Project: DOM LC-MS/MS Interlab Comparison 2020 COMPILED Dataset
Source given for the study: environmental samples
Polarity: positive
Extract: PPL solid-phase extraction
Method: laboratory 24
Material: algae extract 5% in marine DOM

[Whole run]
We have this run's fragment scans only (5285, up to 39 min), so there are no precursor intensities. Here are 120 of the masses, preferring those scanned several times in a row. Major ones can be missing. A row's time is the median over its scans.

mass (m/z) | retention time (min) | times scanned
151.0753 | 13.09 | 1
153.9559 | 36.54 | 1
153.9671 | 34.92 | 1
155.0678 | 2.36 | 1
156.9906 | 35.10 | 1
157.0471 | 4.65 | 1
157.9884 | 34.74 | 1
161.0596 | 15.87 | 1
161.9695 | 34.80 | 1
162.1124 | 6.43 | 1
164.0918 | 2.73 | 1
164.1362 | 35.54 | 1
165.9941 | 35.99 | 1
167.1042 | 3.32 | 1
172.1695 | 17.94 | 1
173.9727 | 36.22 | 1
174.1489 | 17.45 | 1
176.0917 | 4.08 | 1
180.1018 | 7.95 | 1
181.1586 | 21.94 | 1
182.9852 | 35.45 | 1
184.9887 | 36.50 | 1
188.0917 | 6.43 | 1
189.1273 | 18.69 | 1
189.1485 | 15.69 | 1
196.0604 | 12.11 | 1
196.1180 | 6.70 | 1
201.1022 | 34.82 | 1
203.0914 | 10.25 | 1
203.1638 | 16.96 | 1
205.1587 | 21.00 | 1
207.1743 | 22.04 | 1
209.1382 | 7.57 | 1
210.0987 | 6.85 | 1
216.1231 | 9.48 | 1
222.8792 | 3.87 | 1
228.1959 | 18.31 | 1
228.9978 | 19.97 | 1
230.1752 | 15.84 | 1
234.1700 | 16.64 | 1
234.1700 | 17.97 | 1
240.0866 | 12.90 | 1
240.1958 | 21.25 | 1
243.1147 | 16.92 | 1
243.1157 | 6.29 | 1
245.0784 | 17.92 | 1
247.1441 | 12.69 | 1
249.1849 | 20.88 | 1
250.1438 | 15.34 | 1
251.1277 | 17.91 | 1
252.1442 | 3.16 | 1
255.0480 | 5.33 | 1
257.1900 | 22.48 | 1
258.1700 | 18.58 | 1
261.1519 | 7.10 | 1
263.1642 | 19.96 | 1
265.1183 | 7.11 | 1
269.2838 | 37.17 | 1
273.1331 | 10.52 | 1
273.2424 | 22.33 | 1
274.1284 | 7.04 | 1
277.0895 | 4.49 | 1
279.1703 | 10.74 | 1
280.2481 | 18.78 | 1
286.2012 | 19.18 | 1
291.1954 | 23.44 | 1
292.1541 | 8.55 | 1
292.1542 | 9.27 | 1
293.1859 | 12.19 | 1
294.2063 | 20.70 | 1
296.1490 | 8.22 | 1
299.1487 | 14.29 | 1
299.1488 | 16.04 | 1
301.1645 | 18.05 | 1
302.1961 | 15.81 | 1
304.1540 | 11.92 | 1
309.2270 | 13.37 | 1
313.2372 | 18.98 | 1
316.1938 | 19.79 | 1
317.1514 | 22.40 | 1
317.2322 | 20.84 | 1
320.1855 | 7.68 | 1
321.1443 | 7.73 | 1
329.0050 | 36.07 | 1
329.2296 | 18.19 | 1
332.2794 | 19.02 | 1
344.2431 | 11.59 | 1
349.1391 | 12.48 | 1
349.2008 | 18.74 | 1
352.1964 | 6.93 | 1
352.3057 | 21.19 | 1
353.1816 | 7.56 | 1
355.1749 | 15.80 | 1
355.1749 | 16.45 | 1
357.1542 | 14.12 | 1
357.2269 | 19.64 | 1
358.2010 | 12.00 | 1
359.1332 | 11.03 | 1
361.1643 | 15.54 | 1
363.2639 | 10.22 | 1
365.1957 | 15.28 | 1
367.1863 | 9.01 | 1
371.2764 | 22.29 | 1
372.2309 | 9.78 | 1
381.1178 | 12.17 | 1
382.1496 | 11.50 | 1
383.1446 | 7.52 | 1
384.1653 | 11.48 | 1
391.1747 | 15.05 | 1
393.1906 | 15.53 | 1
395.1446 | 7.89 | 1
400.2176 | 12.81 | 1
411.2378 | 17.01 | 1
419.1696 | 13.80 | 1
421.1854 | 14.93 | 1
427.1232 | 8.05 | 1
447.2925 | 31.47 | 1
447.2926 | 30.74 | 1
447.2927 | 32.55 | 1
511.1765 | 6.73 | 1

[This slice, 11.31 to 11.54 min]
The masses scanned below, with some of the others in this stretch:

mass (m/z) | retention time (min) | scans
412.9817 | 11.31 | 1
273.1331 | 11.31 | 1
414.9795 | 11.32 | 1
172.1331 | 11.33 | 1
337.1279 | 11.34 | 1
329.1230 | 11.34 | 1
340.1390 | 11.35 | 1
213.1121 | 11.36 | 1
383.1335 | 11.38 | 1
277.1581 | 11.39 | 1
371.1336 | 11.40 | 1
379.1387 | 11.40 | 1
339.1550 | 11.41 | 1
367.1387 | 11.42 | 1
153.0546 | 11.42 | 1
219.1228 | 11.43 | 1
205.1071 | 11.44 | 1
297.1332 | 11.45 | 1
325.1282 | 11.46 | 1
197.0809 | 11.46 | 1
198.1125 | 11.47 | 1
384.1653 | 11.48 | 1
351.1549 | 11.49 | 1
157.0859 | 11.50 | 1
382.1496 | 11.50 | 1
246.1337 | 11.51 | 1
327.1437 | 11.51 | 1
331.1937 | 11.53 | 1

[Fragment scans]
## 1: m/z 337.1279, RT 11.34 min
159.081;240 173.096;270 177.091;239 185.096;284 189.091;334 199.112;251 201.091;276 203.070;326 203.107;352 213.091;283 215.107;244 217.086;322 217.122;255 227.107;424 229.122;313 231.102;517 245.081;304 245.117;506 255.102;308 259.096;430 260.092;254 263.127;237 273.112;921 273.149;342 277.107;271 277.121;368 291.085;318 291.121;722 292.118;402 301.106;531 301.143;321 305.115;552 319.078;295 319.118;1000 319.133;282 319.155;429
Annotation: Ion formula C17H21O7+; adduct and structure open. Estimated probability 0.99.
Assigned peaks:
159.081 C11H11O+
173.096 C12H13O+
177.091 C11H13O2+
185.096 C13H13O+
189.091 C12H13O2+
199.112 C14H15O+
201.091 C13H13O2+
203.070 C12H11O3+
203.107 C13H15O2+
213.091 C14H13O2+
215.107 C14H15O2+
217.086 C13H13O3+
217.122 C14H17O2+
227.107 C15H15O2+
229.122 C15H17O2+
231.102 C14H15O3+
245.081 C14H13O4+
245.117 C15H17O3+
255.102 C16H15O3+
259.096 C15H15O4+
263.127 C15H19O4+
273.112 C16H17O4+
277.107 C15H17O5+
319.118 C17H19O6+

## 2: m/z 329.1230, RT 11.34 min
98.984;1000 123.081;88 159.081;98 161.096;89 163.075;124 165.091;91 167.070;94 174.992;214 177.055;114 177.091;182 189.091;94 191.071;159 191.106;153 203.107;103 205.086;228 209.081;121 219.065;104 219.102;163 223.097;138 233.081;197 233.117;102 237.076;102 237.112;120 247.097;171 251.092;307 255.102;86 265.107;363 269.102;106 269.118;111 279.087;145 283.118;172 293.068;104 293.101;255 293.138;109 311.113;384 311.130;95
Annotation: Ion C15H21O8+, likely [M+H]+ of C15H20O8; structure open. Estimated probability 0.86.
Possible structures for C15H20O8 [M+H]+ (probability):
Anisatin, CC1CC(O)C2(O)C13CC(OC(=O)C3O)C(C)(O)C21COC1=O 9%
CC1CC(O)C2(O)C13CC(OC(=O)C3O)C1(O)C(=O)OCC12C 4%
not listed 87%
Assigned peaks:
123.081 C8H11O+
159.081 C11H11O+
161.096 C11H13O+
163.075 C10H11O2+
165.091 C10H13O2+
167.070 C9H11O3+
177.055 C10H9O3+
177.091 C11H13O2+
189.091 C12H13O2+
191.071 C11H11O3+
191.106 C12H15O2+
203.107 C13H15O2+
205.086 C12H13O3+
209.081 C11H13O4+
219.065 C12H11O4+
219.102 C13H15O3+
223.097 C12H15O4+
233.081 C13H13O4+
233.117 C14H17O3+
237.076 C12H13O5+
237.112 C13H17O4+
247.097 C14H15O4+
251.092 C13H15O5+
265.107 C14H17O5+
269.102 C13H17O6+
279.087 C14H15O6+
283.118 C14H19O6+
293.101 C15H17O6+
311.113 C15H19O7+

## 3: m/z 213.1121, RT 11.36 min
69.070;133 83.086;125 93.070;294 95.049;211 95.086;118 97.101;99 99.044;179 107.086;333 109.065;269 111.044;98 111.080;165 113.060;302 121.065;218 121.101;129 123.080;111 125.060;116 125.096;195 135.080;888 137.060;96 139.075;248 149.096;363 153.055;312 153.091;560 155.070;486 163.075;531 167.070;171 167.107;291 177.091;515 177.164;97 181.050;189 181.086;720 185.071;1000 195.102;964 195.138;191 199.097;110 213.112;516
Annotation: Ion C11H17O4+, likely [M+H]+ of C11H16O4; structure open. Estimated probability 0.87.
Assigned peaks:
69.070 C5H9+
83.086 C6H11+
93.070 C7H9+
95.049 C6H7O+
95.086 C7H11+
97.101 C7H13+
99.044 C5H7O2+
107.086 C8H11+
109.065 C7H9O+
111.044 C6H7O2+
111.080 C7H11O+
113.060 C6H9O2+
121.065 C8H9O+
121.101 C9H13+
123.080 C8H11O+
125.060 C7H9O2+
125.096 C8H13O+
135.080 C9H11O+
137.060 C8H9O2+
139.075 C8H11O2+
149.096 C10H13O+
153.055 C8H9O3+
153.091 C9H13O2+
155.070 C8H11O3+
163.075 C10H11O2+
167.070 C9H11O3+
167.107 C10H15O2+
177.091 C11H13O2+
181.086 C10H13O3+
195.102 C11H15O3+
199.097 C10H15O4+
213.112 C11H17O4+ precursor

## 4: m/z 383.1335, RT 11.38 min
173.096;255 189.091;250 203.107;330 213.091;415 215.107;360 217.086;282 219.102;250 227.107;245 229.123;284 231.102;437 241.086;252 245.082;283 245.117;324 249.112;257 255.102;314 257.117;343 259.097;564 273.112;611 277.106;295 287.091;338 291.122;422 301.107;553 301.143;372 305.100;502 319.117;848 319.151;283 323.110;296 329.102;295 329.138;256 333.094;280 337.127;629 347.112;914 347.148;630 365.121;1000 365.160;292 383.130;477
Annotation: Ion C18H23O9+, likely [M+H]+ of C18H22O9; structure open. Estimated probability 0.90.
Assigned peaks:
173.096 C12H13O+
189.091 C12H13O2+
203.107 C13H15O2+
213.091 C14H13O2+
215.107 C14H15O2+
217.086 C13H13O3+
219.102 C13H15O3+
227.107 C15H15O2+
229.123 C15H17O2+
231.102 C14H15O3+
241.086 C15H13O3+
245.082 C14H13O4+
245.117 C15H17O3+
249.112 C14H17O4+
255.102 C16H15O3+
257.117 C16H17O3+
259.097 C15H15O4+
273.112 C16H17O4+
287.091 C16H15O5+
301.107 C17H17O5+
329.102 C18H17O6+
347.112 C18H19O7+
383.130 C18H23O9+ precursor

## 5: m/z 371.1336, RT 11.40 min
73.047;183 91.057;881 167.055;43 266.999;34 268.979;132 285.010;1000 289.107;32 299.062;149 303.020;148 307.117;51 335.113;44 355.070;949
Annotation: Likely siloxane background ion. Estimated probability 0.95.

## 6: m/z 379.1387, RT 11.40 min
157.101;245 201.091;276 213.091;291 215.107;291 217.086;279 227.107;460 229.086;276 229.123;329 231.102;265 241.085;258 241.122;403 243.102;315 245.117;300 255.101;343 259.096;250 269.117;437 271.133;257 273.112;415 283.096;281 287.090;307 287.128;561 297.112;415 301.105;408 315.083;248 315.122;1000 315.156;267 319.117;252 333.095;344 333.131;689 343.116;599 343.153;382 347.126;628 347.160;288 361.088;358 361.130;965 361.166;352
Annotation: Losses from the precursor: C2H4O2 to 319.117, C6H10O5 to 217.086. Fragments with one fitting formula: 157.101 C12H13+.

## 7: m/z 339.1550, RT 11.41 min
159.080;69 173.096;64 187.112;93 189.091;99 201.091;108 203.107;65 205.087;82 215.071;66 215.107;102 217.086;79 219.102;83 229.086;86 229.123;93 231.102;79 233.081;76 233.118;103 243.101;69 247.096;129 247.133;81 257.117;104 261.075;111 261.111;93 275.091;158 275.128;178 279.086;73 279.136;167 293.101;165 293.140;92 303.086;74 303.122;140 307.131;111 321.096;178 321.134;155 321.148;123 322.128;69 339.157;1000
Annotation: Tentative composition C16H23N2O6+. The call may need more than this one scan. Estimated probability 0.71.
Possible structures for C16H22N2O6 [M+H]+ (probability):
COC(=O)C(N)CCC(=O)NC(Cc1ccc(O)cc1)C(=O)OC 17%
not listed 83%
Assigned peaks:
159.080 C11H11O+
173.096 C12H13O+
187.112 C13H15O+
189.091 C12H13O2+
201.091 C13H13O2+
203.107 C13H15O2+
205.087 C12H13O3+
215.071 C13H11O3+
215.107 C14H15O2+
217.086 C13H13O3+
219.102 C13H15O3+
229.086 C14H13O3+
229.123 C15H17O2+
231.102 C14H15O3+
233.081 C13H13O4+
233.118 C14H17O3+
243.101 C15H15O3+
247.096 C14H15O4+
247.133 C15H19O3+
261.075 C14H13O5+
275.091 C15H15O5+
279.086 C14H15O6+
293.101 C15H17O6+
322.128 C16H20NO6+
339.157 C16H23N2O6+ precursor

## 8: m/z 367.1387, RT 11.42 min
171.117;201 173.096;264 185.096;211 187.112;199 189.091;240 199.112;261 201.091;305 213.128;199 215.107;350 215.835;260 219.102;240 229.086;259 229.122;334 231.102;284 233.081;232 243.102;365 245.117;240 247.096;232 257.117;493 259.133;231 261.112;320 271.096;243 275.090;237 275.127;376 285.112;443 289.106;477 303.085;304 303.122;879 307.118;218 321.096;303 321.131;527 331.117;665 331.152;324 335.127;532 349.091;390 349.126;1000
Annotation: Ion C18H23O8+, likely [M+H]+ of C18H22O8; structure open. Estimated probability 0.97.
Assigned peaks:
171.117 C13H15+
173.096 C12H13O+
185.096 C13H13O+
187.112 C13H15O+
189.091 C12H13O2+
199.112 C14H15O+
201.091 C13H13O2+
213.128 C15H17O+
215.107 C14H15O2+
219.102 C13H15O3+
229.086 C14H13O3+
229.122 C15H17O2+
231.102 C14H15O3+
233.081 C13H13O4+
243.102 C15H15O3+
245.117 C15H17O3+
247.096 C14H15O4+
257.117 C16H17O3+
259.133 C16H19O3+
261.112 C15H17O4+
271.096 C16H15O4+
275.127 C16H19O4+
285.112 C17H17O4+
303.122 C17H19O5+
307.118 C16H19O6+
321.096 C16H17O7+
331.117 C18H19O6+

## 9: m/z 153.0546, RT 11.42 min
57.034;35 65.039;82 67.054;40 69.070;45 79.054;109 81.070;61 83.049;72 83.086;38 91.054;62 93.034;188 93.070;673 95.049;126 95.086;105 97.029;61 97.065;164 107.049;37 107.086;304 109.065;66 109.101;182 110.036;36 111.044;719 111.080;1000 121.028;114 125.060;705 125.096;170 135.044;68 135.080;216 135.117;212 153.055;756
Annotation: Ion formula C8H9O3+; adduct and structure open. Estimated probability 1.00.
Assigned peaks:
65.039 C5H5+
67.054 C5H7+
69.070 C5H9+
79.054 C6H7+
81.070 C6H9+
83.049 C5H7O+
91.054 C7H7+
93.034 C6H5O+
95.049 C6H7O+
97.029 C5H5O2+
97.065 C6H9O+
109.065 C7H9O+
111.044 C6H7O2+
121.028 C7H5O2+
125.060 C7H9O2+
135.044 C8H7O2+
153.055 C8H9O3+ precursor

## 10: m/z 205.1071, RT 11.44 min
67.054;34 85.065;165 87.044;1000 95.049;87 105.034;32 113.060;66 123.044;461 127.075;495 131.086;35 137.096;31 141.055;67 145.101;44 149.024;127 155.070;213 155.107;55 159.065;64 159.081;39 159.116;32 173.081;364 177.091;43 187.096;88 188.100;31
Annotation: Ion C9H17O5+, likely [M+H]+ of C9H16O5; structure open. Estimated probability 0.98.
Assigned peaks:
85.065 C5H9O+
87.044 C4H7O2+
95.049 C6H7O+
113.060 C6H9O2+
123.044 C7H7O2+
127.075 C7H11O2+
141.055 C7H9O3+
155.070 C8H11O3+
159.065 C7H11O4+
173.081 C8H13O4+
187.096 C9H15O4+

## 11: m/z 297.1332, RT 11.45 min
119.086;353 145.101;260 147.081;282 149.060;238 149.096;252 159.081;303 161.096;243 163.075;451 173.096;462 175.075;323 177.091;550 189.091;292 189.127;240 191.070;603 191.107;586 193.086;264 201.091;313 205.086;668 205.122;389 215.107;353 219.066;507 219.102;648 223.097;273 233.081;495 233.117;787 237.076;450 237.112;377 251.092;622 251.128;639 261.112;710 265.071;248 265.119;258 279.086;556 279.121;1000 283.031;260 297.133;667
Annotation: Ion C15H21O6+, likely [M+H]+ of C15H20O6; structure open. Estimated probability 0.92.
Assigned peaks:
119.086 C9H11+
145.101 C11H13+
147.081 C10H11O+
149.060 C9H9O2+
149.096 C10H13O+
159.081 C11H11O+
161.096 C11H13O+
163.075 C10H11O2+
173.096 C12H13O+
175.075 C11H11O2+
177.091 C11H13O2+
189.091 C12H13O2+
189.127 C13H17O+
191.070 C11H11O3+
191.107 C12H15O2+
193.086 C11H13O3+
201.091 C13H13O2+
205.086 C12H13O3+
205.122 C13H17O2+
215.107 C14H15O2+
219.066 C12H11O4+
219.102 C13H15O3+
223.097 C12H15O4+
233.081 C13H13O4+
233.117 C14H17O3+
237.076 C12H13O5+
237.112 C13H17O4+
251.092 C13H15O5+
251.128 C14H19O4+
261.112 C15H17O4+
297.133 C15H21O6+ precursor

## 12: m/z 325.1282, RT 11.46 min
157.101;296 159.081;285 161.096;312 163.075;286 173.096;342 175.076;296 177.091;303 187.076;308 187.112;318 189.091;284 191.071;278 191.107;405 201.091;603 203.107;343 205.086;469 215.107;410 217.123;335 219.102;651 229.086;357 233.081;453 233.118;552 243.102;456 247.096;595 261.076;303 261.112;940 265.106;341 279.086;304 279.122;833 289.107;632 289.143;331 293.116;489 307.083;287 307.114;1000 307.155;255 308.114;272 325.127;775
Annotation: Ion C16H21O7+, likely [M+H]+ of C16H20O7; structure open. Estimated probability 0.88.
Assigned peaks:
157.101 C12H13+
159.081 C11H11O+
161.096 C11H13O+
163.075 C10H11O2+
173.096 C12H13O+
175.076 C11H11O2+
177.091 C11H13O2+
187.076 C12H11O2+
187.112 C13H15O+
189.091 C12H13O2+
191.071 C11H11O3+
191.107 C12H15O2+
201.091 C13H13O2+
203.107 C13H15O2+
205.086 C12H13O3+
215.107 C14H15O2+
217.123 C14H17O2+
219.102 C13H15O3+
229.086 C14H13O3+
233.081 C13H13O4+
233.118 C14H17O3+
243.102 C15H15O3+
247.096 C14H15O4+
261.076 C14H13O5+
261.112 C15H17O4+
279.086 C14H15O6+
289.107 C16H17O5+
325.127 C16H21O7+ precursor

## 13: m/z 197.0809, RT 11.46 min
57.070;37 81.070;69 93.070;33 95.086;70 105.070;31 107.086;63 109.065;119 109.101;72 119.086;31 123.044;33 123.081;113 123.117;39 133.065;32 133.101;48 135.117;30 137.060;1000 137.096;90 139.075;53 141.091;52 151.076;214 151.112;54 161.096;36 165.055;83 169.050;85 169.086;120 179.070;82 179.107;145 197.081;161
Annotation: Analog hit: Genipin | COC(=O)C1=COC(O)C2C(CO)=CCC12 | [M+H-H2O]+ | delta -12.0000 | -C. That gives C10H13O4+. The link is tentative.
Assigned peaks:
93.070 C7H9+
95.086 C7H11+
105.070 C8H9+
107.086 C8H11+
109.065 C7H9O+
109.101 C8H13+
119.086 C9H11+
123.081 C8H11O+
137.060 C8H9O2+
139.075 C8H11O2+
141.091 C8H13O2+
151.076 C9H11O2+
165.055 C9H9O3+
169.086 C9H13O3+
179.070 C10H11O3+
197.081 C10H13O4+ precursor

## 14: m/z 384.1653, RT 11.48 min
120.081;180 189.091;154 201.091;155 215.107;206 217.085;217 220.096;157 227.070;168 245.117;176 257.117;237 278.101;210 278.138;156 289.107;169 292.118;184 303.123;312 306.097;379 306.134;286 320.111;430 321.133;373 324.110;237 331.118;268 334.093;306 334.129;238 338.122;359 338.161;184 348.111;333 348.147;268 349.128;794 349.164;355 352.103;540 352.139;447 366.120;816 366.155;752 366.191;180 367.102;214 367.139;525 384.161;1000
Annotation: Ion formula C18H26NO8+; adduct and structure open. Estimated probability 0.98.
Assigned peaks:
189.091 C12H13O2+
201.091 C13H13O2+
215.107 C14H15O2+
217.085 C13H13O3+
220.096 C12H14NO3+
245.117 C15H17O3+
257.117 C16H17O3+
278.138 C15H20NO4+
289.107 C16H17O5+
292.118 C15H18NO5+
303.123 C17H19O5+
306.097 C15H16NO6+
306.134 C16H20NO5+
321.133 C17H21O6+
331.118 C18H19O6+
334.129 C17H20NO6+
338.161 C17H24NO6+
349.128 C18H21O7+
352.139 C17H22NO7+
366.155 C18H24NO7+
367.139 C18H23O8+
384.161 C18H26NO8+ precursor

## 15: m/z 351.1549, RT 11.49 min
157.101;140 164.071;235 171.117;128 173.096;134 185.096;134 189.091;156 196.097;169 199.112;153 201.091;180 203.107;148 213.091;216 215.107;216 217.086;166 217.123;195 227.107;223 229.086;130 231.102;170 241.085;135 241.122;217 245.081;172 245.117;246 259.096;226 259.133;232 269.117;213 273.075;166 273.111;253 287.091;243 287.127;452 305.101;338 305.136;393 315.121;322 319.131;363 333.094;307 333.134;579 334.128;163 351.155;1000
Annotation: Tentative composition C17H23N2O6+. This scan alone may not settle the call. Estimated probability 0.71.
Assigned peaks:
157.101 C12H13+
164.071 C9H10NO2+
171.117 C13H15+
173.096 C12H13O+
185.096 C13H13O+
189.091 C12H13O2+
196.097 C10H14NO3+
199.112 C14H15O+
201.091 C13H13O2+
203.107 C13H15O2+
213.091 C14H13O2+
215.107 C14H15O2+
217.086 C13H13O3+
217.123 C14H17O2+
227.107 C15H15O2+
229.086 C14H13O3+
231.102 C14H15O3+
241.085 C15H13O3+
241.122 C16H17O2+
245.081 C14H13O4+
245.117 C15H17O3+
259.096 C15H15O4+
259.133 C16H19O3+
273.075 C15H13O5+
334.128 C17H20NO6+
351.155 C17H23N2O6+ precursor

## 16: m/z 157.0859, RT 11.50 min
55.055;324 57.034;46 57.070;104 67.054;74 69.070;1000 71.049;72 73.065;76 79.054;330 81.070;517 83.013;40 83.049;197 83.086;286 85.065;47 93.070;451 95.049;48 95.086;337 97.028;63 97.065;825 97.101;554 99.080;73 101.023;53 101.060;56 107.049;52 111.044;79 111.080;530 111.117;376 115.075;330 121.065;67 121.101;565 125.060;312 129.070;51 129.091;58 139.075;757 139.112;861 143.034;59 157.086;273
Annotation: Ion C8H13O3+, likely [M+H]+ of C8H12O3; structure open. Estimated probability 0.76.
Assigned peaks:
55.055 C4H7+
57.034 C3H5O+
57.070 C4H9+
67.054 C5H7+
69.070 C5H9+
71.049 C4H7O+
73.065 C4H9O+
79.054 C6H7+
81.070 C6H9+
83.049 C5H7O+
83.086 C6H11+
85.065 C5H9O+
93.070 C7H9+
95.049 C6H7O+
95.086 C7H11+
97.028 C5H5O2+
97.065 C6H9O+
99.080 C6H11O+
101.023 C4H5O3+
101.060 C5H9O2+
107.049 C7H7O+
111.044 C6H7O2+
111.080 C7H11O+
115.075 C6H11O2+
121.065 C8H9O+
125.060 C7H9O2+
129.091 C7H13O2+
139.075 C8H11O2+
157.086 C8H13O3+ precursor

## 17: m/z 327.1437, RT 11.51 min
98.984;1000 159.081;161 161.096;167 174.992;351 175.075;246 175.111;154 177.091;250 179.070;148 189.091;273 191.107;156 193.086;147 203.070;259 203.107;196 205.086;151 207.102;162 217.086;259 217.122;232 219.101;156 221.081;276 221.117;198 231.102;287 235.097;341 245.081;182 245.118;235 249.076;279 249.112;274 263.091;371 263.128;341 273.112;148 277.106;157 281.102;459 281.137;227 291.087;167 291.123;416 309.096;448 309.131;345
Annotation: Ion C16H23O7+, likely [M+H]+ of C16H22O7; structure open. Estimated probability 0.85.
Assigned peaks:
159.081 C11H11O+
161.096 C11H13O+
175.075 C11H11O2+
175.111 C12H15O+
177.091 C11H13O2+
179.070 C10H11O3+
189.091 C12H13O2+
191.107 C12H15O2+
193.086 C11H13O3+
203.107 C13H15O2+
205.086 C12H13O3+
207.102 C12H15O3+
217.086 C13H13O3+
217.122 C14H17O2+
219.101 C13H15O3+
221.081 C12H13O4+
221.117 C13H17O3+
231.102 C14H15O3+
235.097 C13H15O4+
245.081 C14H13O4+
245.118 C15H17O3+
249.076 C13H13O5+
249.112 C14H17O4+
263.091 C14H15O5+
263.128 C15H19O4+
273.112 C16H17O4+
281.102 C14H17O6+
291.123 C16H19O5+

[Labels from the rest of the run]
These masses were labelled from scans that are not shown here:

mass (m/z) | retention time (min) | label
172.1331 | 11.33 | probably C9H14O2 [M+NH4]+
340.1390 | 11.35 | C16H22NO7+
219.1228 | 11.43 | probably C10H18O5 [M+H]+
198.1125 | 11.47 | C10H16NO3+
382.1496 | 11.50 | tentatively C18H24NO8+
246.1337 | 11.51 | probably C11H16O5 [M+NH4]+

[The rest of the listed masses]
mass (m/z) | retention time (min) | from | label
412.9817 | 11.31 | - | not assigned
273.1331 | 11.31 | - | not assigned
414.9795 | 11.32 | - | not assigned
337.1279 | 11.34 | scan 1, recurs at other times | C17H21O7+ (perhaps background, or a peak's tail)
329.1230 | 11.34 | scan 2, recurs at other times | probably C15H20O8 [M+H]+ (perhaps background, or a peak's tail)
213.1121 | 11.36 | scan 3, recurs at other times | probably C11H16O4 [M+H]+ (perhaps background, or a peak's tail)
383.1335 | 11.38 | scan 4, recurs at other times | probably C18H22O9 [M+H]+ (perhaps background, or a peak's tail)
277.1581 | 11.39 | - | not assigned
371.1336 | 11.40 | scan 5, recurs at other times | probably a siloxane background ion (perhaps background, or a peak's tail)
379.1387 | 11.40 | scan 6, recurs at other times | not assigned (perhaps background, or a peak's tail)
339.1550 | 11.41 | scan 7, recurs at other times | tentatively C16H23N2O6+ (perhaps background, or a peak's tail)
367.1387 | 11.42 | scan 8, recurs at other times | probably C18H22O8 [M+H]+ (perhaps background, or a peak's tail)
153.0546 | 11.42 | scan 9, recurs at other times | C8H9O3+ (perhaps background, or a peak's tail)
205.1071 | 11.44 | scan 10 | probably C9H16O5 [M+H]+
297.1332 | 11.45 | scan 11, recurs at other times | probably C15H20O6 [M+H]+ (perhaps background, or a peak's tail)
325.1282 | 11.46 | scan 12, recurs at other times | probably C16H20O7 [M+H]+ (perhaps background, or a peak's tail)
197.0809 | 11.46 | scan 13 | C10H13O4+
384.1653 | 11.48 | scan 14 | C18H26NO8+
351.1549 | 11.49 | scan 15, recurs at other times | tentatively C17H23N2O6+ (perhaps background, or a peak's tail)
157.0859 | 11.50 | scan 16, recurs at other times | probably C8H12O3 [M+H]+ (perhaps background, or a peak's tail)
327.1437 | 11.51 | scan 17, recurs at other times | probably C16H22O7 [M+H]+ (perhaps background, or a peak's tail)
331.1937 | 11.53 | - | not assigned